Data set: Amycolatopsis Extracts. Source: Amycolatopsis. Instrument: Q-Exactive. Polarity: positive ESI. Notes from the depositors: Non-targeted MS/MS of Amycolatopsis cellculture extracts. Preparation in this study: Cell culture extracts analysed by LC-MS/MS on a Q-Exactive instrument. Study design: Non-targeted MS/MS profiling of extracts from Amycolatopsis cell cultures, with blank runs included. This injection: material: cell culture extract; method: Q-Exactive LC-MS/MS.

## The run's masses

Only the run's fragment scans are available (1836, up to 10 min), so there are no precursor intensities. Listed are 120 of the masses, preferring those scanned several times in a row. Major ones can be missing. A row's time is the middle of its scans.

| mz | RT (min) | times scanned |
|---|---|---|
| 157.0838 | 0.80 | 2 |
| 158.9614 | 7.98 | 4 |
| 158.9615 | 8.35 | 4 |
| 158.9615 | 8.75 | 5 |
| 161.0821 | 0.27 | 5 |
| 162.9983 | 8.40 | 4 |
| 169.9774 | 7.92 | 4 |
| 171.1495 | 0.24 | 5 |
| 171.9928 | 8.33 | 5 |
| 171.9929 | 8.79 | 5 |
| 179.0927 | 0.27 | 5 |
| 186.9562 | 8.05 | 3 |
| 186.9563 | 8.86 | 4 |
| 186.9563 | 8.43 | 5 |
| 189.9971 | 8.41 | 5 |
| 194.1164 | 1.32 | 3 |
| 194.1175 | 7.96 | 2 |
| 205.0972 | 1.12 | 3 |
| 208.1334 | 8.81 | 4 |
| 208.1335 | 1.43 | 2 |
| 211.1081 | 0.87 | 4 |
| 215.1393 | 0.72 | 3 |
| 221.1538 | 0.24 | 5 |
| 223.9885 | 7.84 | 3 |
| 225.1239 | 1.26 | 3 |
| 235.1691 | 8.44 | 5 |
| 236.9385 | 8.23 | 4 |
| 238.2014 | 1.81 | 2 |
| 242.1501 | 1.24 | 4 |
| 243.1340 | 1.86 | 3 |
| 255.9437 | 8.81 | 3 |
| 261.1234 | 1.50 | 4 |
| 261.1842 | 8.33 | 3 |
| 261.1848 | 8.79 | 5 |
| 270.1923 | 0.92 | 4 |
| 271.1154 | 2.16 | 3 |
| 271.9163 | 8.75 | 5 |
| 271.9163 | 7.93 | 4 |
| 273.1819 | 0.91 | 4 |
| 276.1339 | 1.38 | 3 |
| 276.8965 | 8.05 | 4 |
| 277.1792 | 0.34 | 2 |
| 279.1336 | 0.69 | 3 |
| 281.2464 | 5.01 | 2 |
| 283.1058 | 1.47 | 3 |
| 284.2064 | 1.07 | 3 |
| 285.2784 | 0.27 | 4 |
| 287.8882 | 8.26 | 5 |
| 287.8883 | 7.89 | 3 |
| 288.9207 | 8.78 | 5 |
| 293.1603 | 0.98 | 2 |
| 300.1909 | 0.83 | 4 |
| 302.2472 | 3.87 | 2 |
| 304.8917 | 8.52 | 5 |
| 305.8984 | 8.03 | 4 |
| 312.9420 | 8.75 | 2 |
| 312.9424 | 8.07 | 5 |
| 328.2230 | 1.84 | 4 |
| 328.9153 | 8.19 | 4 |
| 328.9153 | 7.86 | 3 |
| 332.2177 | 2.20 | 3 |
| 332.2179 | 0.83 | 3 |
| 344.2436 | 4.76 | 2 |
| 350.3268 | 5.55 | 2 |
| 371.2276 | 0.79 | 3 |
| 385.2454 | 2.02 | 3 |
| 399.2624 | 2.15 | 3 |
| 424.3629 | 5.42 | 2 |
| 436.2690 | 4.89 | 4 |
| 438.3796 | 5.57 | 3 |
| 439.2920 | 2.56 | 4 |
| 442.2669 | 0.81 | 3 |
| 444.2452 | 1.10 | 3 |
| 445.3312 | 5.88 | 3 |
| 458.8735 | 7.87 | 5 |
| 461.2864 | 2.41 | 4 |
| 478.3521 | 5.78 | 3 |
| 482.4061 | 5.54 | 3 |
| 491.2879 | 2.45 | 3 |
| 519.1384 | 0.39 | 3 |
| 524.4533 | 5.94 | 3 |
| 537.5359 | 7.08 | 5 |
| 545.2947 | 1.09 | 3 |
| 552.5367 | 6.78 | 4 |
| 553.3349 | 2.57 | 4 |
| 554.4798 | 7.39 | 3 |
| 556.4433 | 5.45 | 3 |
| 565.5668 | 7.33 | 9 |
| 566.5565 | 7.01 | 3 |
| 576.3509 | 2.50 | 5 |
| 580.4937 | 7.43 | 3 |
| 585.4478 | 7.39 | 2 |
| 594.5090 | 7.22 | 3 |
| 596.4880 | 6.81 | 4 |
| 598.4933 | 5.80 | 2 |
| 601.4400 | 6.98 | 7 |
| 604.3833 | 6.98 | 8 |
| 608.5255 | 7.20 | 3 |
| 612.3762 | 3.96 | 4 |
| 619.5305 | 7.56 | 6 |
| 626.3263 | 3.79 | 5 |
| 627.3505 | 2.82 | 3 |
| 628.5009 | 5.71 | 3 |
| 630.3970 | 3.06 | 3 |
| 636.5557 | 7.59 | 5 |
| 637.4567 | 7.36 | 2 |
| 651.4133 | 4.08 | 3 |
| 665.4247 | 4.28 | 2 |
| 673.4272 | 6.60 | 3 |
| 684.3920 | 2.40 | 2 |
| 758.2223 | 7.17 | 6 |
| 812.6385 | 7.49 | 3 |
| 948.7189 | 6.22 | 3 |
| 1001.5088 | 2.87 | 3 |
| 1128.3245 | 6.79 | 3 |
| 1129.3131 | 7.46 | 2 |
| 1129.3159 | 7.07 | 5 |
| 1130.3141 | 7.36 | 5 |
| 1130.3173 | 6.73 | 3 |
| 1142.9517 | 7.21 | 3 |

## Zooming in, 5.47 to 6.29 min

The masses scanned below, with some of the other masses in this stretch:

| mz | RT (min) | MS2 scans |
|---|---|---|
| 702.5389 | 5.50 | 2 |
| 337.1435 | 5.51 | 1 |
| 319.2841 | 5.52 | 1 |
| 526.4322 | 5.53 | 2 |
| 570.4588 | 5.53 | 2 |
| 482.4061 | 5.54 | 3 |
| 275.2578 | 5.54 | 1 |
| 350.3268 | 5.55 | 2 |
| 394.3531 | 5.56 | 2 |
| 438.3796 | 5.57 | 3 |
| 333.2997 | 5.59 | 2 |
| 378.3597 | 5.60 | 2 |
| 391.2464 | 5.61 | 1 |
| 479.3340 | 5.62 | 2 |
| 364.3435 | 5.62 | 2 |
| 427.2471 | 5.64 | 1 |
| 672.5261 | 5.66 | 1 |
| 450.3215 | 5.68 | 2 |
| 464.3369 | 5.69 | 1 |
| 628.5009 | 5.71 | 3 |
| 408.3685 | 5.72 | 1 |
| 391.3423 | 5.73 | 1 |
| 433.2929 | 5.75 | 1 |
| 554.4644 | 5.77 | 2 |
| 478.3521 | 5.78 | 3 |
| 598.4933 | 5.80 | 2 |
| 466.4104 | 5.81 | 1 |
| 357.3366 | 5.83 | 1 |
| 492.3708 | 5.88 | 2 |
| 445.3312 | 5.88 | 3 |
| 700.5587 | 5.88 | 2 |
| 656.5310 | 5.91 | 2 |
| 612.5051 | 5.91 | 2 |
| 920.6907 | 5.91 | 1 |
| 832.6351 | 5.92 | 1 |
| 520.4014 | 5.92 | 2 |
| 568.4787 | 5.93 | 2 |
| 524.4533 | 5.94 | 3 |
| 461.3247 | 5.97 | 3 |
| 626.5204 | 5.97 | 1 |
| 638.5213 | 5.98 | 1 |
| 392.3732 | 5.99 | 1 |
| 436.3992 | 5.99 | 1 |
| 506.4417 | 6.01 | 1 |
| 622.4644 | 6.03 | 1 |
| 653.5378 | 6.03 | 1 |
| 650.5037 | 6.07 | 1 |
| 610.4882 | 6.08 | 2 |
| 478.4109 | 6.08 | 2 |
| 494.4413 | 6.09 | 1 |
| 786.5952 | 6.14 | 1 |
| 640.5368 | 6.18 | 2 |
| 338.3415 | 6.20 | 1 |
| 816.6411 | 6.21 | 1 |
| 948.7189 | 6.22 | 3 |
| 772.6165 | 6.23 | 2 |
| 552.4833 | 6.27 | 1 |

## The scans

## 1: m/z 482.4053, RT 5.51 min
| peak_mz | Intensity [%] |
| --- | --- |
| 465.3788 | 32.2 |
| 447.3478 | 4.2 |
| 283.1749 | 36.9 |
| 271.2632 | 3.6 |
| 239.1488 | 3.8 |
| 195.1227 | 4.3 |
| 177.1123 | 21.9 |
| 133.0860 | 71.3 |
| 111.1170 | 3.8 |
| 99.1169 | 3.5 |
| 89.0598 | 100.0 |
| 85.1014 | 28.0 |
Likely formula C25H52O7 ([M+NH4]+, ion C25H56NO7+). Class: Organooxygen compounds.
Assigned peaks:
  m/z 465.3788 C25H53O7+ (loss of NH3)
  m/z 283.1749 C12H27O7+
  m/z 195.1227 C8H19O5+
  m/z 85.1014 C6H13+

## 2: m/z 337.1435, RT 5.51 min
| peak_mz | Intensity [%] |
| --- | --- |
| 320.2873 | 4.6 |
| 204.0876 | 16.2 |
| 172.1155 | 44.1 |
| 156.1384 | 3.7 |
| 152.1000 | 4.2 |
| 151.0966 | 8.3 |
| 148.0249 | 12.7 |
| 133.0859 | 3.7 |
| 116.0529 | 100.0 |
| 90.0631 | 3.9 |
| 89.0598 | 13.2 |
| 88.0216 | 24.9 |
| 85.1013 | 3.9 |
Ion formula probably C14H29N2OS3+.
Assigned peaks:
  m/z 204.0876 C9H18NS2+
  m/z 172.1155 C9H18NS+
  m/z 148.0249 C5H10NS2+
  m/z 116.0529 C5H10NS+
  m/z 88.0216 C3H6NS+

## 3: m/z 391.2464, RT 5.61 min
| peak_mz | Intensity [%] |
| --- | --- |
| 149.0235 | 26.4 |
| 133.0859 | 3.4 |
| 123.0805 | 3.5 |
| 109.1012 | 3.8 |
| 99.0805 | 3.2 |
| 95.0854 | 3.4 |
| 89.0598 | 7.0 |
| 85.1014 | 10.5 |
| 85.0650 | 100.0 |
Low-mass fragments fit 89.0598 C4H9O2+, 85.1014 C6H13+, 85.0650 C5H9O+. Ranked ion formulas (unconfirmed): C23H35O5+, score 0.43. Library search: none.

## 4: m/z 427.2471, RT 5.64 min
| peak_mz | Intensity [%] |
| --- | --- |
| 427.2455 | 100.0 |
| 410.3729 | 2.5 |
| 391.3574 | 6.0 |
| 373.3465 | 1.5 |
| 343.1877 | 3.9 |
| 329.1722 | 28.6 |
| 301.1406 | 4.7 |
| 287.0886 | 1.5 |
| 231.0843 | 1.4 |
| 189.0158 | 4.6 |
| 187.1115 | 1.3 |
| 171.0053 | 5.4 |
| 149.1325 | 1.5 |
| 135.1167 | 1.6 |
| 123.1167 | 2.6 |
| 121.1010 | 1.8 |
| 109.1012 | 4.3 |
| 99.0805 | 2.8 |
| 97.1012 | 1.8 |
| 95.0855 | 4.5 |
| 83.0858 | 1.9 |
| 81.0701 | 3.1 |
Low-mass fragments fit 149.1325 C11H17+, 135.1167 C10H15+, 123.1167 C9H15+, 121.1010 C9H13+, 109.1012 C8H13+, 99.0805 C6H11O+, 97.1012 C7H13+, 95.0855 C7H11+, 83.0858 C6H11+, 81.0701 C6H9+. No formula scored well. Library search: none.

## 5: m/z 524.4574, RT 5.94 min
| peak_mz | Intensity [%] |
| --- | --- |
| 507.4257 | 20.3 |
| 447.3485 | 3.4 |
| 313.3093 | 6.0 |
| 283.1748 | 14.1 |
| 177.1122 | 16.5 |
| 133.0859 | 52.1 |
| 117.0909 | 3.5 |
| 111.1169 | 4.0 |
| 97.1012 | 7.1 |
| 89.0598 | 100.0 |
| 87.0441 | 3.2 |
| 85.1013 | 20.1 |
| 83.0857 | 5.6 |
Low-mass fragments fit 133.0859 C6H13O3+, 97.1012 C7H13+, 89.0598 C4H9O2+, 85.1013 C6H13+, 83.0857 C6H11+. Often a marker: 133.0859 (polyethylene glycol unit), 89.0598 (polyethylene glycol unit); isomers are possible. No formula scored well. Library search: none.

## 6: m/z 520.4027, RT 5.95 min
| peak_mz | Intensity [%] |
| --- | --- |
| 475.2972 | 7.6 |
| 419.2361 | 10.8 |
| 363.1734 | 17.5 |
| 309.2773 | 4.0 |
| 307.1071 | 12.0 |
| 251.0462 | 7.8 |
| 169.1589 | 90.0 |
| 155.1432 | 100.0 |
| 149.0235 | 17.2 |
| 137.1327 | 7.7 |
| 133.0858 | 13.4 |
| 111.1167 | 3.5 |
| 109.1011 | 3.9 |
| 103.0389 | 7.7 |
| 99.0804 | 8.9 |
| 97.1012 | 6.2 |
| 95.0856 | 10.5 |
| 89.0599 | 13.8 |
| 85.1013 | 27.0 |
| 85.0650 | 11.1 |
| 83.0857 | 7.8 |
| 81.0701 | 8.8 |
Low-mass fragments fit 169.1589 C11H21O+, 155.1432 C10H19O+, 137.1327 C10H17+, 103.0389 C4H7O3+, 99.0804 C6H11O+, 97.1012 C7H13+, 95.0856 C7H11+, 89.0599 C4H9O2+, 85.1013 C6H13+, 85.0650 C5H9O+, 83.0857 C6H11+, 81.0701 C6H9+. No formula scored well. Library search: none.

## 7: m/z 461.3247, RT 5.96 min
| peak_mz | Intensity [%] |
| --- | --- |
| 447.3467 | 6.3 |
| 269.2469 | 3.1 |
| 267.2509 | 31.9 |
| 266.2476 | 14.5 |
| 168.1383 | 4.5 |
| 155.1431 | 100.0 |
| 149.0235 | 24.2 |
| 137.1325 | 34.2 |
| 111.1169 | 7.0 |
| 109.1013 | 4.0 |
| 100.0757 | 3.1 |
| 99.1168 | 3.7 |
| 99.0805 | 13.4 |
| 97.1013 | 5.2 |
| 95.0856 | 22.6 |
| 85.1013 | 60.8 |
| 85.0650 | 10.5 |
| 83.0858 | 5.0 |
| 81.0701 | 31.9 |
Ion formula probably C28H45O5+. This scan alone may not settle the call.
Assigned peaks:
  m/z 155.1431 C10H19O+
  m/z 149.0235 C8H5O3+
  m/z 137.1325 C10H17+
  m/z 111.1169 C8H15+
  m/z 109.1013 C8H13+
  m/z 99.0805 C6H11O+
  m/z 97.1013 C7H13+
  m/z 95.0856 C7H11+
  m/z 85.1013 C6H13+
  m/z 85.0650 C5H9O+
  m/z 83.0858 C6H11+
  m/z 81.0701 C6H9+

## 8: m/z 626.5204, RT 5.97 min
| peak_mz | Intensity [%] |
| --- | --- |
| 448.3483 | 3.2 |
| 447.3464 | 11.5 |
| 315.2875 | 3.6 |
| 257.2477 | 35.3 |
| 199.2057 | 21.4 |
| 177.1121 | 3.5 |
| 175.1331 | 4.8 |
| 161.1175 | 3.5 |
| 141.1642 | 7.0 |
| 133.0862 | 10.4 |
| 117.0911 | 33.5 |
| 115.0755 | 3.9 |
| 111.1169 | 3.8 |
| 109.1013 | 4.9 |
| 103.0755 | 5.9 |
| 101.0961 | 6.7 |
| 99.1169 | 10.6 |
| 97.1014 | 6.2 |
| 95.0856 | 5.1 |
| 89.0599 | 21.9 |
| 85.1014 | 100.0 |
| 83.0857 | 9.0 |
Ion formula probably C33H72NO9+.
Assigned peaks:
  m/z 257.2477 C16H33O2+
  m/z 199.2057 C13H27O+
  m/z 175.1331 C9H19O3+
  m/z 141.1642 C10H21+
  m/z 117.0911 C6H13O2+
  m/z 109.1013 C8H13+
  m/z 103.0755 C5H11O2+
  m/z 101.0961 C6H13O+
  m/z 99.1169 C7H15+
  m/z 97.1014 C7H13+
  m/z 95.0856 C7H11+
  m/z 85.1014 C6H13+
  m/z 83.0857 C6H11+
Chance of each structure for C33H68O9 [M+NH4]+:
  CCCCCCCCCCOCC(C)OCC(C)OCC(C)OCC(C)OCC(C)OCC(C)OCCOCCOC (in silico) (0.08)
  CCCCCCCCCCOCC(C)OCC(C)OCC(C)OCC(C)OCC(C)OCC(C)OCC(C)OCCO (in silico) (0.04)
  something else (0.88)

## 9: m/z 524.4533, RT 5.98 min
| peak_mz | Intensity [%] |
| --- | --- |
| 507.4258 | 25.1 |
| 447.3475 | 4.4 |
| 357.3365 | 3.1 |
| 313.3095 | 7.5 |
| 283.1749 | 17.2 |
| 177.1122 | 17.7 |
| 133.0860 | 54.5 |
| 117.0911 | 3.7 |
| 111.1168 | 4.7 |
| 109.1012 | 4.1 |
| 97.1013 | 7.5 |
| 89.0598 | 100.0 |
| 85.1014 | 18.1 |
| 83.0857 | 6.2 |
Tentatively CCCCCCCCCCCCCCCCOCCOCCOCCOCCOCCOCCO or a related isomer (C28H58O7, [M+NH4]+).
Assigned peaks:
  m/z 507.4258 C28H59O7+ (loss of NH3)
  m/z 283.1749 C12H27O7+
  m/z 111.1168 C8H15+
  m/z 109.1012 C8H13+
  m/z 97.1013 C7H13+
  m/z 85.1014 C6H13+
  m/z 83.0857 C6H11+

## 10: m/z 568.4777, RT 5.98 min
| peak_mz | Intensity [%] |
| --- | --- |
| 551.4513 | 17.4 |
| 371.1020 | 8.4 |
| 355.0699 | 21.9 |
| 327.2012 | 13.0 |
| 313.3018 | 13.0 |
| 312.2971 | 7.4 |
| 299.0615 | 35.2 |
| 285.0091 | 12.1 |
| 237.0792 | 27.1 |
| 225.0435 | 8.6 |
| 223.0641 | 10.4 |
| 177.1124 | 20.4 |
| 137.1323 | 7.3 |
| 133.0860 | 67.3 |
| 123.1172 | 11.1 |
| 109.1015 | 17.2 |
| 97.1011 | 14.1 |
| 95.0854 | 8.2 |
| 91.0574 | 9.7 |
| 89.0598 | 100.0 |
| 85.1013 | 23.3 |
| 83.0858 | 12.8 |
Ion formula probably C30H66NO8+.
Assigned peaks:
  m/z 551.4513 C30H63O8+ (loss of NH3)
  m/z 327.2012 C14H31O8+
  m/z 137.1323 C10H17+
  m/z 123.1172 C9H15+
  m/z 109.1015 C8H13+
  m/z 97.1011 C7H13+
  m/z 95.0854 C7H11+
  m/z 85.1013 C6H13+
  m/z 83.0858 C6H11+
Chance of each structure for C30H62O8 [M+NH4]+:
  CCCCCCCCCCCCCCCCOCCOCCOCCOCCOCCOCCOCCO (0.30)
  something else (0.70)

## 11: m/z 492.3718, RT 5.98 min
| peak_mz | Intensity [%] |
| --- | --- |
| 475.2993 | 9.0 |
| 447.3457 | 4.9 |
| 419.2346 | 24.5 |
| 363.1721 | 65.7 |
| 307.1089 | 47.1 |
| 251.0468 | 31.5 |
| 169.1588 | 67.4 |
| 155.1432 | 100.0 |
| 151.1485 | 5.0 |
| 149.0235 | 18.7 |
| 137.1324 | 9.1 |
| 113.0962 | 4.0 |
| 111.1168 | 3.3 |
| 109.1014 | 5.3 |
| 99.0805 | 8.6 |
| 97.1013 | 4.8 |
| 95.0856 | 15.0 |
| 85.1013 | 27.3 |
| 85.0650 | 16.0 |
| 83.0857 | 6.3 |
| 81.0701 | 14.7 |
Low-mass fragments fit 169.1588 C11H21O+, 155.1432 C10H19O+, 151.1485 C11H19+, 137.1324 C10H17+, 109.1014 C8H13+, 99.0805 C6H11O+, 95.0856 C7H11+, 85.1013 C6H13+, 85.0650 C5H9O+, 83.0857 C6H11+, 81.0701 C6H9+. No formula scored well. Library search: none.

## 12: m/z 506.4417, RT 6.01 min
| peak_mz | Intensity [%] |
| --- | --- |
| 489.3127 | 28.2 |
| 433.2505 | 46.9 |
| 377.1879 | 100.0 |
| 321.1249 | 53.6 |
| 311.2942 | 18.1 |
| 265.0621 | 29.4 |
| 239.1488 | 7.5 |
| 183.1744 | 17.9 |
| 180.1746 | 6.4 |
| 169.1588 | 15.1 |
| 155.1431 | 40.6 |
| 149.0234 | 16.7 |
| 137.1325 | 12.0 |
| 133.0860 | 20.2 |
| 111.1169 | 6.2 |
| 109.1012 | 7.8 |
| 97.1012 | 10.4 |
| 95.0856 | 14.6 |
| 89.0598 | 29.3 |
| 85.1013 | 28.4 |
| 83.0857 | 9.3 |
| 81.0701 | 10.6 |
Ion formula C28H60NO6+; adduct and structure open. Much of the strong signal is not assigned to this ion.

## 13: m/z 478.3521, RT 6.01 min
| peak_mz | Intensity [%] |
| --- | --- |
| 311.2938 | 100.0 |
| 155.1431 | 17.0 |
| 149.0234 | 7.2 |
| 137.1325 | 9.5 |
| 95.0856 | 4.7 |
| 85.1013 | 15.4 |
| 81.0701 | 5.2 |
Ranked ion formulas (unconfirmed): C28H48NO5+, score 0.90. Top candidate: [M+H]+ of C28H47NO5. If C28H48NO5+: peaks explained: 311.2938 C20H39O2+, 155.1431 C10H19O+, 149.0234 C8H5O3+, 137.1325 C10H17+, 95.0856 C7H11+, 85.1013 C6H13+, 81.0701 C6H9+. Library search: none.

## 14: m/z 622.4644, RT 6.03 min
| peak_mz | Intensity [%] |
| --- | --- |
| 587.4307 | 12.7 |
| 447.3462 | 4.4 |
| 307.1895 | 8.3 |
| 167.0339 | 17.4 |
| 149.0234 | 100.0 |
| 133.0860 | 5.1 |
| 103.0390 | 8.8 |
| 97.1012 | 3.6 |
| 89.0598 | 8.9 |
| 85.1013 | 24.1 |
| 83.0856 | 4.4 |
Ion formula probably C34H65NNaO7+. This ion alone may not settle the call.
Assigned peaks:
  m/z 447.3462 C26H48NaO4+
  m/z 167.0339 C8H7O4+
  m/z 149.0234 C8H5O3+
  m/z 103.0390 C4H7O3+
  m/z 85.1013 C6H13+
  m/z 83.0856 C6H11+

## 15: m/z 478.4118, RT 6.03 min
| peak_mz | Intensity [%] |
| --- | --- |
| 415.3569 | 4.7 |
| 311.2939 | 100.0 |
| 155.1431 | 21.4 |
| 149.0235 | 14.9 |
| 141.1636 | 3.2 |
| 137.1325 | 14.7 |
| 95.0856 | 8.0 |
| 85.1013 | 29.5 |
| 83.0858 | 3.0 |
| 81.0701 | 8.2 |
Ion formula probably C26H56NO6+. Much of the strong signal is not assigned to this ion.

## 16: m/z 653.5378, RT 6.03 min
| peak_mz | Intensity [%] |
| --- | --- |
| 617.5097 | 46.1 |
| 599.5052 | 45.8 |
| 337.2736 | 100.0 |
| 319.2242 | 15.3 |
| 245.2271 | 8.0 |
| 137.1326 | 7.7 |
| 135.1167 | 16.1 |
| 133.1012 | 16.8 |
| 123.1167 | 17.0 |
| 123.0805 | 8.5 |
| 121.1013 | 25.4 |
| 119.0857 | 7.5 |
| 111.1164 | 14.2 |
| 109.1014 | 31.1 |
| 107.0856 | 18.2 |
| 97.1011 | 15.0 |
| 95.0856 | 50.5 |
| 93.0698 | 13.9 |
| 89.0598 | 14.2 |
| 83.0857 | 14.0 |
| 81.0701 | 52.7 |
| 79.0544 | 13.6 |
Ion formula probably C39H73O7+.
Assigned peaks:
  m/z 599.5052 C39H67O4+ (loss of 3 H2O)
  m/z 337.2736 C21H37O3+
  m/z 245.2271 C18H29+
  m/z 137.1326 C10H17+
  m/z 135.1167 C10H15+
  m/z 133.1012 C10H13+
  m/z 123.1167 C9H15+
  m/z 123.0805 C8H11O+
  m/z 121.1013 C9H13+
  m/z 119.0857 C9H11+
  m/z 111.1164 C8H15+
  m/z 109.1014 C8H13+
  m/z 107.0856 C8H11+
  m/z 97.1011 C7H13+
  m/z 95.0856 C7H11+
  m/z 93.0698 C7H9+
  m/z 83.0857 C6H11+
  m/z 81.0701 C6H9+
  m/z 79.0544 C6H7+

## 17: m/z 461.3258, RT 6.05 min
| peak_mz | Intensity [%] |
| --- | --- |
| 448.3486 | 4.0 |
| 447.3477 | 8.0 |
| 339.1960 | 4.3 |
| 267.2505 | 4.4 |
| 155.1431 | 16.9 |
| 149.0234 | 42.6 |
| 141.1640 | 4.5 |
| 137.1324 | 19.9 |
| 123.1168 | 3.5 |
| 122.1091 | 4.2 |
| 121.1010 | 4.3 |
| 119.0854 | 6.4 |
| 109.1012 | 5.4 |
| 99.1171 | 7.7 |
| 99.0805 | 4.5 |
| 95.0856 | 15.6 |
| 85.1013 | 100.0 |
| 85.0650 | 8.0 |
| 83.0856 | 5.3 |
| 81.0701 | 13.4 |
Ranked ion formulas (unconfirmed): C28H45O5+, score 0.69. If C28H45O5+: assigned product ions: 155.1431 C10H19O+, 149.0234 C8H5O3+, 141.1640 C10H21+, 137.1324 C10H17+, 121.1010 C9H13+, 119.0854 C9H11+, 109.1012 C8H13+, 99.1171 C7H15+, 99.0805 C6H11O+, 95.0856 C7H11+, 85.1013 C6H13+, 85.0650 C5H9O+, 83.0856 C6H11+, 81.0701 C6H9+. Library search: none.

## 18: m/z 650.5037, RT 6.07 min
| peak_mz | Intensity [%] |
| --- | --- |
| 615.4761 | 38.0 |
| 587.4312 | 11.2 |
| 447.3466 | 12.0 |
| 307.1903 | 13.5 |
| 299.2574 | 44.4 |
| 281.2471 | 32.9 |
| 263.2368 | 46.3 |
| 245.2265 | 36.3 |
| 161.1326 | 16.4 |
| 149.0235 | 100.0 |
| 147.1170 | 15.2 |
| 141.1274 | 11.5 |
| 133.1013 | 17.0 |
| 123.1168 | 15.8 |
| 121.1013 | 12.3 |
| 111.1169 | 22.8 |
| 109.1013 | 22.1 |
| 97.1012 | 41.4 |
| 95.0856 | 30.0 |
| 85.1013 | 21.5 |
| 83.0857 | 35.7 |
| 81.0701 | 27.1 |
Low-mass fragments fit 161.1326 C12H17+, 147.1170 C11H15+, 141.1274 C9H17O+, 133.1013 C10H13+, 123.1168 C9H15+, 121.1013 C9H13+, 111.1169 C8H15+, 109.1013 C8H13+, 97.1012 C7H13+, 95.0856 C7H11+, 85.1013 C6H13+, 83.0857 C6H11+, 81.0701 C6H9+. No formula scored well. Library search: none.

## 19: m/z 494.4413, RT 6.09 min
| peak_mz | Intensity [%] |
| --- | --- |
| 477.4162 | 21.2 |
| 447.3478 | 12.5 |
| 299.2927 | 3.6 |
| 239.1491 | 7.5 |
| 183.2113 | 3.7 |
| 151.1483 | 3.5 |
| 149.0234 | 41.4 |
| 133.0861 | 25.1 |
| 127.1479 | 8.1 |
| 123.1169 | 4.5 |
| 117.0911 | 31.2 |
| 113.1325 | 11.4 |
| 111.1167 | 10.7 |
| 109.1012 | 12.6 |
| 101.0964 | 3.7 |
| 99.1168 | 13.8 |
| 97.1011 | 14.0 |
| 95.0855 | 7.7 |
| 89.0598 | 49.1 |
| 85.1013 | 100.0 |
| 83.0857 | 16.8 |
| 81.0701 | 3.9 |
Tentatively CCCCCCCCCCCCCCCCCOCCOCCOCCOCCOCCO or a related isomer (C27H56O6, [M+NH4]+). Class: Organooxygen compounds.
Assigned peaks:
  m/z 477.4162 C27H57O6+ (loss of NH3)
  m/z 239.1491 C10H23O6+
  m/z 127.1479 C9H19+
  m/z 123.1169 C9H15+
  m/z 117.0911 C6H13O2+
  m/z 113.1325 C8H17+
  m/z 111.1167 C8H15+
  m/z 109.1012 C8H13+
  m/z 99.1168 C7H15+
  m/z 97.1011 C7H13+
  m/z 95.0855 C7H11+
  m/z 85.1013 C6H13+
  m/z 83.0857 C6H11+
Chance of each structure for C27H56O6 [M+NH4]+:
  CCCCCCCCCCCCCCCCCOCCOCCOCCOCCOCCO (0.12)
  CCCCCCCCCCCCCOCCOCCOCCOCCOCCOCCCC (0.08)
  something else (0.80)

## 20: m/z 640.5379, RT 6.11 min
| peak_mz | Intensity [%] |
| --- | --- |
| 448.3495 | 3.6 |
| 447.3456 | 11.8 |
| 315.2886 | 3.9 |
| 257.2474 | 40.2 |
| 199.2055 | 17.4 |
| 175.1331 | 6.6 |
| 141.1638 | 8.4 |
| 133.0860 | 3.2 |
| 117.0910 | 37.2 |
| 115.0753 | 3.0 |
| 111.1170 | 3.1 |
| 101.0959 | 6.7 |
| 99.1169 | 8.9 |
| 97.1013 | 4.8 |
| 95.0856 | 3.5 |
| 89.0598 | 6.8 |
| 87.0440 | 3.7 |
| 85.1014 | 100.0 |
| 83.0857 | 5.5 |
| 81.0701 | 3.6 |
Likely formula C34H70O9 ([M+NH4]+, ion C34H74NO9+).
Assigned peaks:
  m/z 257.2474 C16H33O2+
  m/z 199.2055 C13H27O+
  m/z 175.1331 C9H19O3+
  m/z 141.1638 C10H21+
  m/z 117.0910 C6H13O2+
  m/z 101.0959 C6H13O+
  m/z 99.1169 C7H15+
  m/z 97.1013 C7H13+
  m/z 85.1014 C6H13+
  m/z 83.0857 C6H11+
Chance of each structure for C34H70O9 [M+NH4]+:
  CCCCCCCCCCOCC(C)OCC(C)OCC(C)OCC(C)OCC(C)OCC(C)OCC(C)OCC(C)O (in silico) (0.19)
  something else (0.81)

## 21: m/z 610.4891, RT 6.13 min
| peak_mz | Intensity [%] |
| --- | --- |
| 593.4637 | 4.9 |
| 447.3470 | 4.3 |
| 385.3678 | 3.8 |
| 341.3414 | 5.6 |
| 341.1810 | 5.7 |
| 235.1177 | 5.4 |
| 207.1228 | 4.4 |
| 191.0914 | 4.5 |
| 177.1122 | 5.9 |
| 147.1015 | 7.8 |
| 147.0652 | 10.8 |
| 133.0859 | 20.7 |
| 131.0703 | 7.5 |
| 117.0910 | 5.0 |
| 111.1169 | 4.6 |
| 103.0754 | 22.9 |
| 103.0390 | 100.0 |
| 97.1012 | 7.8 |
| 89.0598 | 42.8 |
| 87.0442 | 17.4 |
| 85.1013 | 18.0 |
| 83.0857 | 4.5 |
Tentatively CCCCCCCCCCCCCCCCCCOCCOCCOCCOCCOCCOCCOCC(=O)O or a related isomer (C32H64O9, [M+NH4]+). Class: Carboxylic acids and derivatives.
Assigned peaks:
  m/z 593.4637 C32H65O9+ (loss of NH3)
  m/z 341.3414 C22H45O2+
  m/z 341.1810 C14H29O9+
  m/z 235.1177 C10H19O6+
  m/z 207.1228 C9H19O5+
  m/z 191.0914 C8H15O5+
  m/z 147.1015 C7H15O3+
  m/z 147.0652 C6H11O4+
  m/z 131.0703 C6H11O3+
  m/z 117.0910 C6H13O2+
  m/z 111.1169 C8H15+
  m/z 103.0754 C5H11O2+
  m/z 103.0390 C4H7O3+
  m/z 97.1012 C7H13+
  m/z 87.0442 C4H7O2+
  m/z 85.1013 C6H13+
  m/z 83.0857 C6H11+

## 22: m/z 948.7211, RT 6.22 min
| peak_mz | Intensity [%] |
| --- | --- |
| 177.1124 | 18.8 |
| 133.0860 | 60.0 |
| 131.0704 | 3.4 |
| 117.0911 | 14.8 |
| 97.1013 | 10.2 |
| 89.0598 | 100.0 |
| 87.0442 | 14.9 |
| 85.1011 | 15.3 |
Likely formula C48H98O16 ([M+NH4]+, ion C48H102NO16+).
Assigned peaks:
  m/z 177.1124 C8H17O4+
  m/z 133.0860 C6H13O3+
  m/z 117.0911 C6H13O2+
  m/z 97.1013 C7H13+
  m/z 89.0598 C4H9O2+
  m/z 87.0442 C4H7O2+
  m/z 85.1011 C6H13+
Chance of each structure for C48H98O16 [M+NH4]+:
  CCCCCCCCCCCCCCCCCCOCCOCCOCCOCCOCCOCCOCCOCCOCCOCCOCCOCCOCCOCCOCCO (0.48)
  something else (0.52)

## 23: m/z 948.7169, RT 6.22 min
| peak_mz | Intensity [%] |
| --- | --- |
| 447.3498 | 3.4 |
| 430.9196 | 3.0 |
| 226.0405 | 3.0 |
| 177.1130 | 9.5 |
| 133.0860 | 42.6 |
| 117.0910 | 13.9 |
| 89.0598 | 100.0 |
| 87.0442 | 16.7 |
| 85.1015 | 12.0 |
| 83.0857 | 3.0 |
Likely formula C48H98O16 ([M+NH4]+, ion C48H102NO16+).
Assigned peaks:
  m/z 177.1130 C8H17O4+
  m/z 133.0860 C6H13O3+
  m/z 117.0910 C6H13O2+
  m/z 89.0598 C4H9O2+
  m/z 87.0442 C4H7O2+
  m/z 85.1015 C6H13+
Chance of each structure for C48H98O16 [M+NH4]+:
  CCCCCCCCCCCCCCCCCCOCCOCCOCCOCCOCCOCCOCCOCCOCCOCCOCCOCCOCCOCCOCCO (0.48)
  something else (0.52)

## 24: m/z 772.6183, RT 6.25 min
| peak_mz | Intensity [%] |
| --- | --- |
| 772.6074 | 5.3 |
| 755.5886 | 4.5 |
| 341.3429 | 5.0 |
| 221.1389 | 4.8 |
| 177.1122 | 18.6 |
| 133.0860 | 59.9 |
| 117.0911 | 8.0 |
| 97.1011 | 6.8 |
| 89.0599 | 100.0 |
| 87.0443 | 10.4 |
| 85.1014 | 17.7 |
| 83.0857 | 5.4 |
Tentatively CCCCCCCCCCCCCCCCCCOCCOCCOCCOCCOCCOCCOCCOCCOCCOCCOCCO or a related isomer (C40H82O12, [M+NH4]+).
Assigned peaks:
  m/z 772.6074 C40H86NO12+ (precursor)
  m/z 755.5886 C40H83O12+ (loss of NH3)
  m/z 341.3429 C22H45O2+
  m/z 221.1389 C10H21O5+
  m/z 177.1122 C8H17O4+
  m/z 133.0860 C6H13O3+
  m/z 117.0911 C6H13O2+
  m/z 97.1011 C7H13+
  m/z 89.0599 C4H9O2+
  m/z 87.0443 C4H7O2+
  m/z 85.1014 C6H13+
  m/z 83.0857 C6H11+

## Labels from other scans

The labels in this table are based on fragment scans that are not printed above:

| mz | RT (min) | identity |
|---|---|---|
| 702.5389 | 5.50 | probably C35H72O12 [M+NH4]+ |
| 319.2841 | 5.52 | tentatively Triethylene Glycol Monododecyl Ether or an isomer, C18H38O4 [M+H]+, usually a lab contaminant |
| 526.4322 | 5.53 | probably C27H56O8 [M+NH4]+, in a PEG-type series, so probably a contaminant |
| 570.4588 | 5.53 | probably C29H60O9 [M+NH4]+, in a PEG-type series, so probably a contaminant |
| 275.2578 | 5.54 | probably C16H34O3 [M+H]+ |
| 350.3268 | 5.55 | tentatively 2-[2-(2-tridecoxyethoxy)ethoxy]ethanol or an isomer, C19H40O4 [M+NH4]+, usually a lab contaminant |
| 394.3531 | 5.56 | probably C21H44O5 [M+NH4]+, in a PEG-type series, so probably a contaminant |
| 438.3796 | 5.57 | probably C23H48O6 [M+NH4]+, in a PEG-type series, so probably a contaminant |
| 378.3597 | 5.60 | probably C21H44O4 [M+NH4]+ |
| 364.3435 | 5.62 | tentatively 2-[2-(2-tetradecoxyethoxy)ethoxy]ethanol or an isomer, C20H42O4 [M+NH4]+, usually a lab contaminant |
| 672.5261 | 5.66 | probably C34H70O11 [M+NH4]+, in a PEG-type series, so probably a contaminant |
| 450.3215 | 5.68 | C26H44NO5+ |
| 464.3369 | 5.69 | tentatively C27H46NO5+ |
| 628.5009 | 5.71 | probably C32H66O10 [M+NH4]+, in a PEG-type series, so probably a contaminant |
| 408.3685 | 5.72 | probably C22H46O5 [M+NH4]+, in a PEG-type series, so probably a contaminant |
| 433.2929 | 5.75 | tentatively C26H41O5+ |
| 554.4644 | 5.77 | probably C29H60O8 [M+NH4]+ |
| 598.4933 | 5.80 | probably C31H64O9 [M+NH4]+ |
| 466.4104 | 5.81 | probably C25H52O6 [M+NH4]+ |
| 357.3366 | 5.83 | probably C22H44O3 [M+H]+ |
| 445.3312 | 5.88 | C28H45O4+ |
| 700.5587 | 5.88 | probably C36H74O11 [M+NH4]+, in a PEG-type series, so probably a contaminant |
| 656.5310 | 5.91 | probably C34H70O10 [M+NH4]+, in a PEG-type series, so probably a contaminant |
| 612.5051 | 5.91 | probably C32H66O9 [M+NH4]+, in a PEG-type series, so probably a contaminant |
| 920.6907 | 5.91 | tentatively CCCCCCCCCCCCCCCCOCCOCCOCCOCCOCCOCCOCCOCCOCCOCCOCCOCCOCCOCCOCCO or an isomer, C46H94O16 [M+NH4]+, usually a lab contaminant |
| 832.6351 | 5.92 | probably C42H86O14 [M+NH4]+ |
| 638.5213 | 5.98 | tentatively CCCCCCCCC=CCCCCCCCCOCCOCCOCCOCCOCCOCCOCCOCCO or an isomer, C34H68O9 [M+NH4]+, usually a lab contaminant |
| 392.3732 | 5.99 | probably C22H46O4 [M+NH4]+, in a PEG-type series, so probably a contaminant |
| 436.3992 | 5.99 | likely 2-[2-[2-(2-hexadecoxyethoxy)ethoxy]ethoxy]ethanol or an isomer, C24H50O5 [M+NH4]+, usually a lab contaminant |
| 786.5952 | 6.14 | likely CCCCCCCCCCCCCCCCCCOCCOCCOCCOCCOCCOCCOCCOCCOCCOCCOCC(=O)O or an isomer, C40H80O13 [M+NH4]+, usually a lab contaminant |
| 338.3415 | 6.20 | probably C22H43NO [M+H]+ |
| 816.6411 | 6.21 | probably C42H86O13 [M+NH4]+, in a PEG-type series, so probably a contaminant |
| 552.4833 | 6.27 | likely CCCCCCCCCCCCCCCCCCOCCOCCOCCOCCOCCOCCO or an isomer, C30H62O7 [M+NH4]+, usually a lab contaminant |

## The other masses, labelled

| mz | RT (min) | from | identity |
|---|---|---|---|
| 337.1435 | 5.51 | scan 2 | tentatively C14H29N2OS3+ |
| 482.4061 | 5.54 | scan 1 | probably C25H52O7 [M+NH4]+, in a PEG-type series, so probably a contaminant |
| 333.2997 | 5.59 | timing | probably [M+H]+ of the molecule that gives 350.3268 (tentatively 2-[2-(2-tridecoxyethoxy)ethoxy]ethanol or an isomer), usually a lab contaminant |
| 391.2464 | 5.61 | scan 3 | unlabelled |
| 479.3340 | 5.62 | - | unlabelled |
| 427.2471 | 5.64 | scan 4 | unlabelled |
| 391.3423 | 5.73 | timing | probably [M+H]+ of the molecule that gives 408.3685 (C22H46O5), in a PEG-type series, so probably a contaminant |
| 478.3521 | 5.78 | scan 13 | unlabelled |
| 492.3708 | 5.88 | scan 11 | unlabelled |
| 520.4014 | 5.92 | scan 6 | unlabelled |
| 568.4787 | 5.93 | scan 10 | tentatively C30H66NO8+, in a PEG-type series, so probably a contaminant |
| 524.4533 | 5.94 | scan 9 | tentatively CCCCCCCCCCCCCCCCOCCOCCOCCOCCOCCOCCO or an isomer, C28H58O7 [M+NH4]+, usually a lab contaminant |
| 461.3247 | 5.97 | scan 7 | tentatively C28H45O5+ |
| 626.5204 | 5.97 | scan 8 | tentatively C33H72NO9+ |
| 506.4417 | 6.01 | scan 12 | probably C28H60NO6+ (the spectrum may be mixed) |
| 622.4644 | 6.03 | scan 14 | tentatively C34H65NNaO7+ |
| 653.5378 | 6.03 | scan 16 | tentatively C39H73O7+ |
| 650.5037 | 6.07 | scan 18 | unlabelled |
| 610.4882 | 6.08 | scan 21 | tentatively CCCCCCCCCCCCCCCCCCOCCOCCOCCOCCOCCOCCOCC(=O)O or an isomer, C32H64O9 [M+NH4]+, usually a lab contaminant |
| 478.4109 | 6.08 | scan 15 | tentatively C26H56NO6+ (the spectrum may be mixed), in a PEG-type series, so probably a contaminant |
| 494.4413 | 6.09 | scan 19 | tentatively CCCCCCCCCCCCCCCCCOCCOCCOCCOCCOCCO or an isomer, C27H56O6 [M+NH4]+, usually a lab contaminant |
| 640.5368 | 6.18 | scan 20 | probably C34H70O9 [M+NH4]+, in a PEG-type series, so probably a contaminant |
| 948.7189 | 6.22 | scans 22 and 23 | probably C48H98O16 [M+NH4]+, in a PEG-type series, so probably a contaminant |
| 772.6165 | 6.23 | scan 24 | tentatively CCCCCCCCCCCCCCCCCCOCCOCCOCCOCCOCCOCCOCCOCCOCCOCCOCCO or an isomer, C40H82O12 [M+NH4]+, usually a lab contaminant |

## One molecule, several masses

- At 5.55 min, 2 masses probably come from one molecule, tentatively 2-[2-(2-tridecoxyethoxy)ethoxy]ethanol or an isomer (C19H40O4), usually a lab contaminant: 350.3268 [M+NH4]+ and 333.2997 [M+H]+.
- At 5.72 min, 2 masses probably come from one molecule, C22H46O5, in a PEG-type series, so probably a contaminant: 408.3685 [M+NH4]+ and 391.3423 [M+H]+.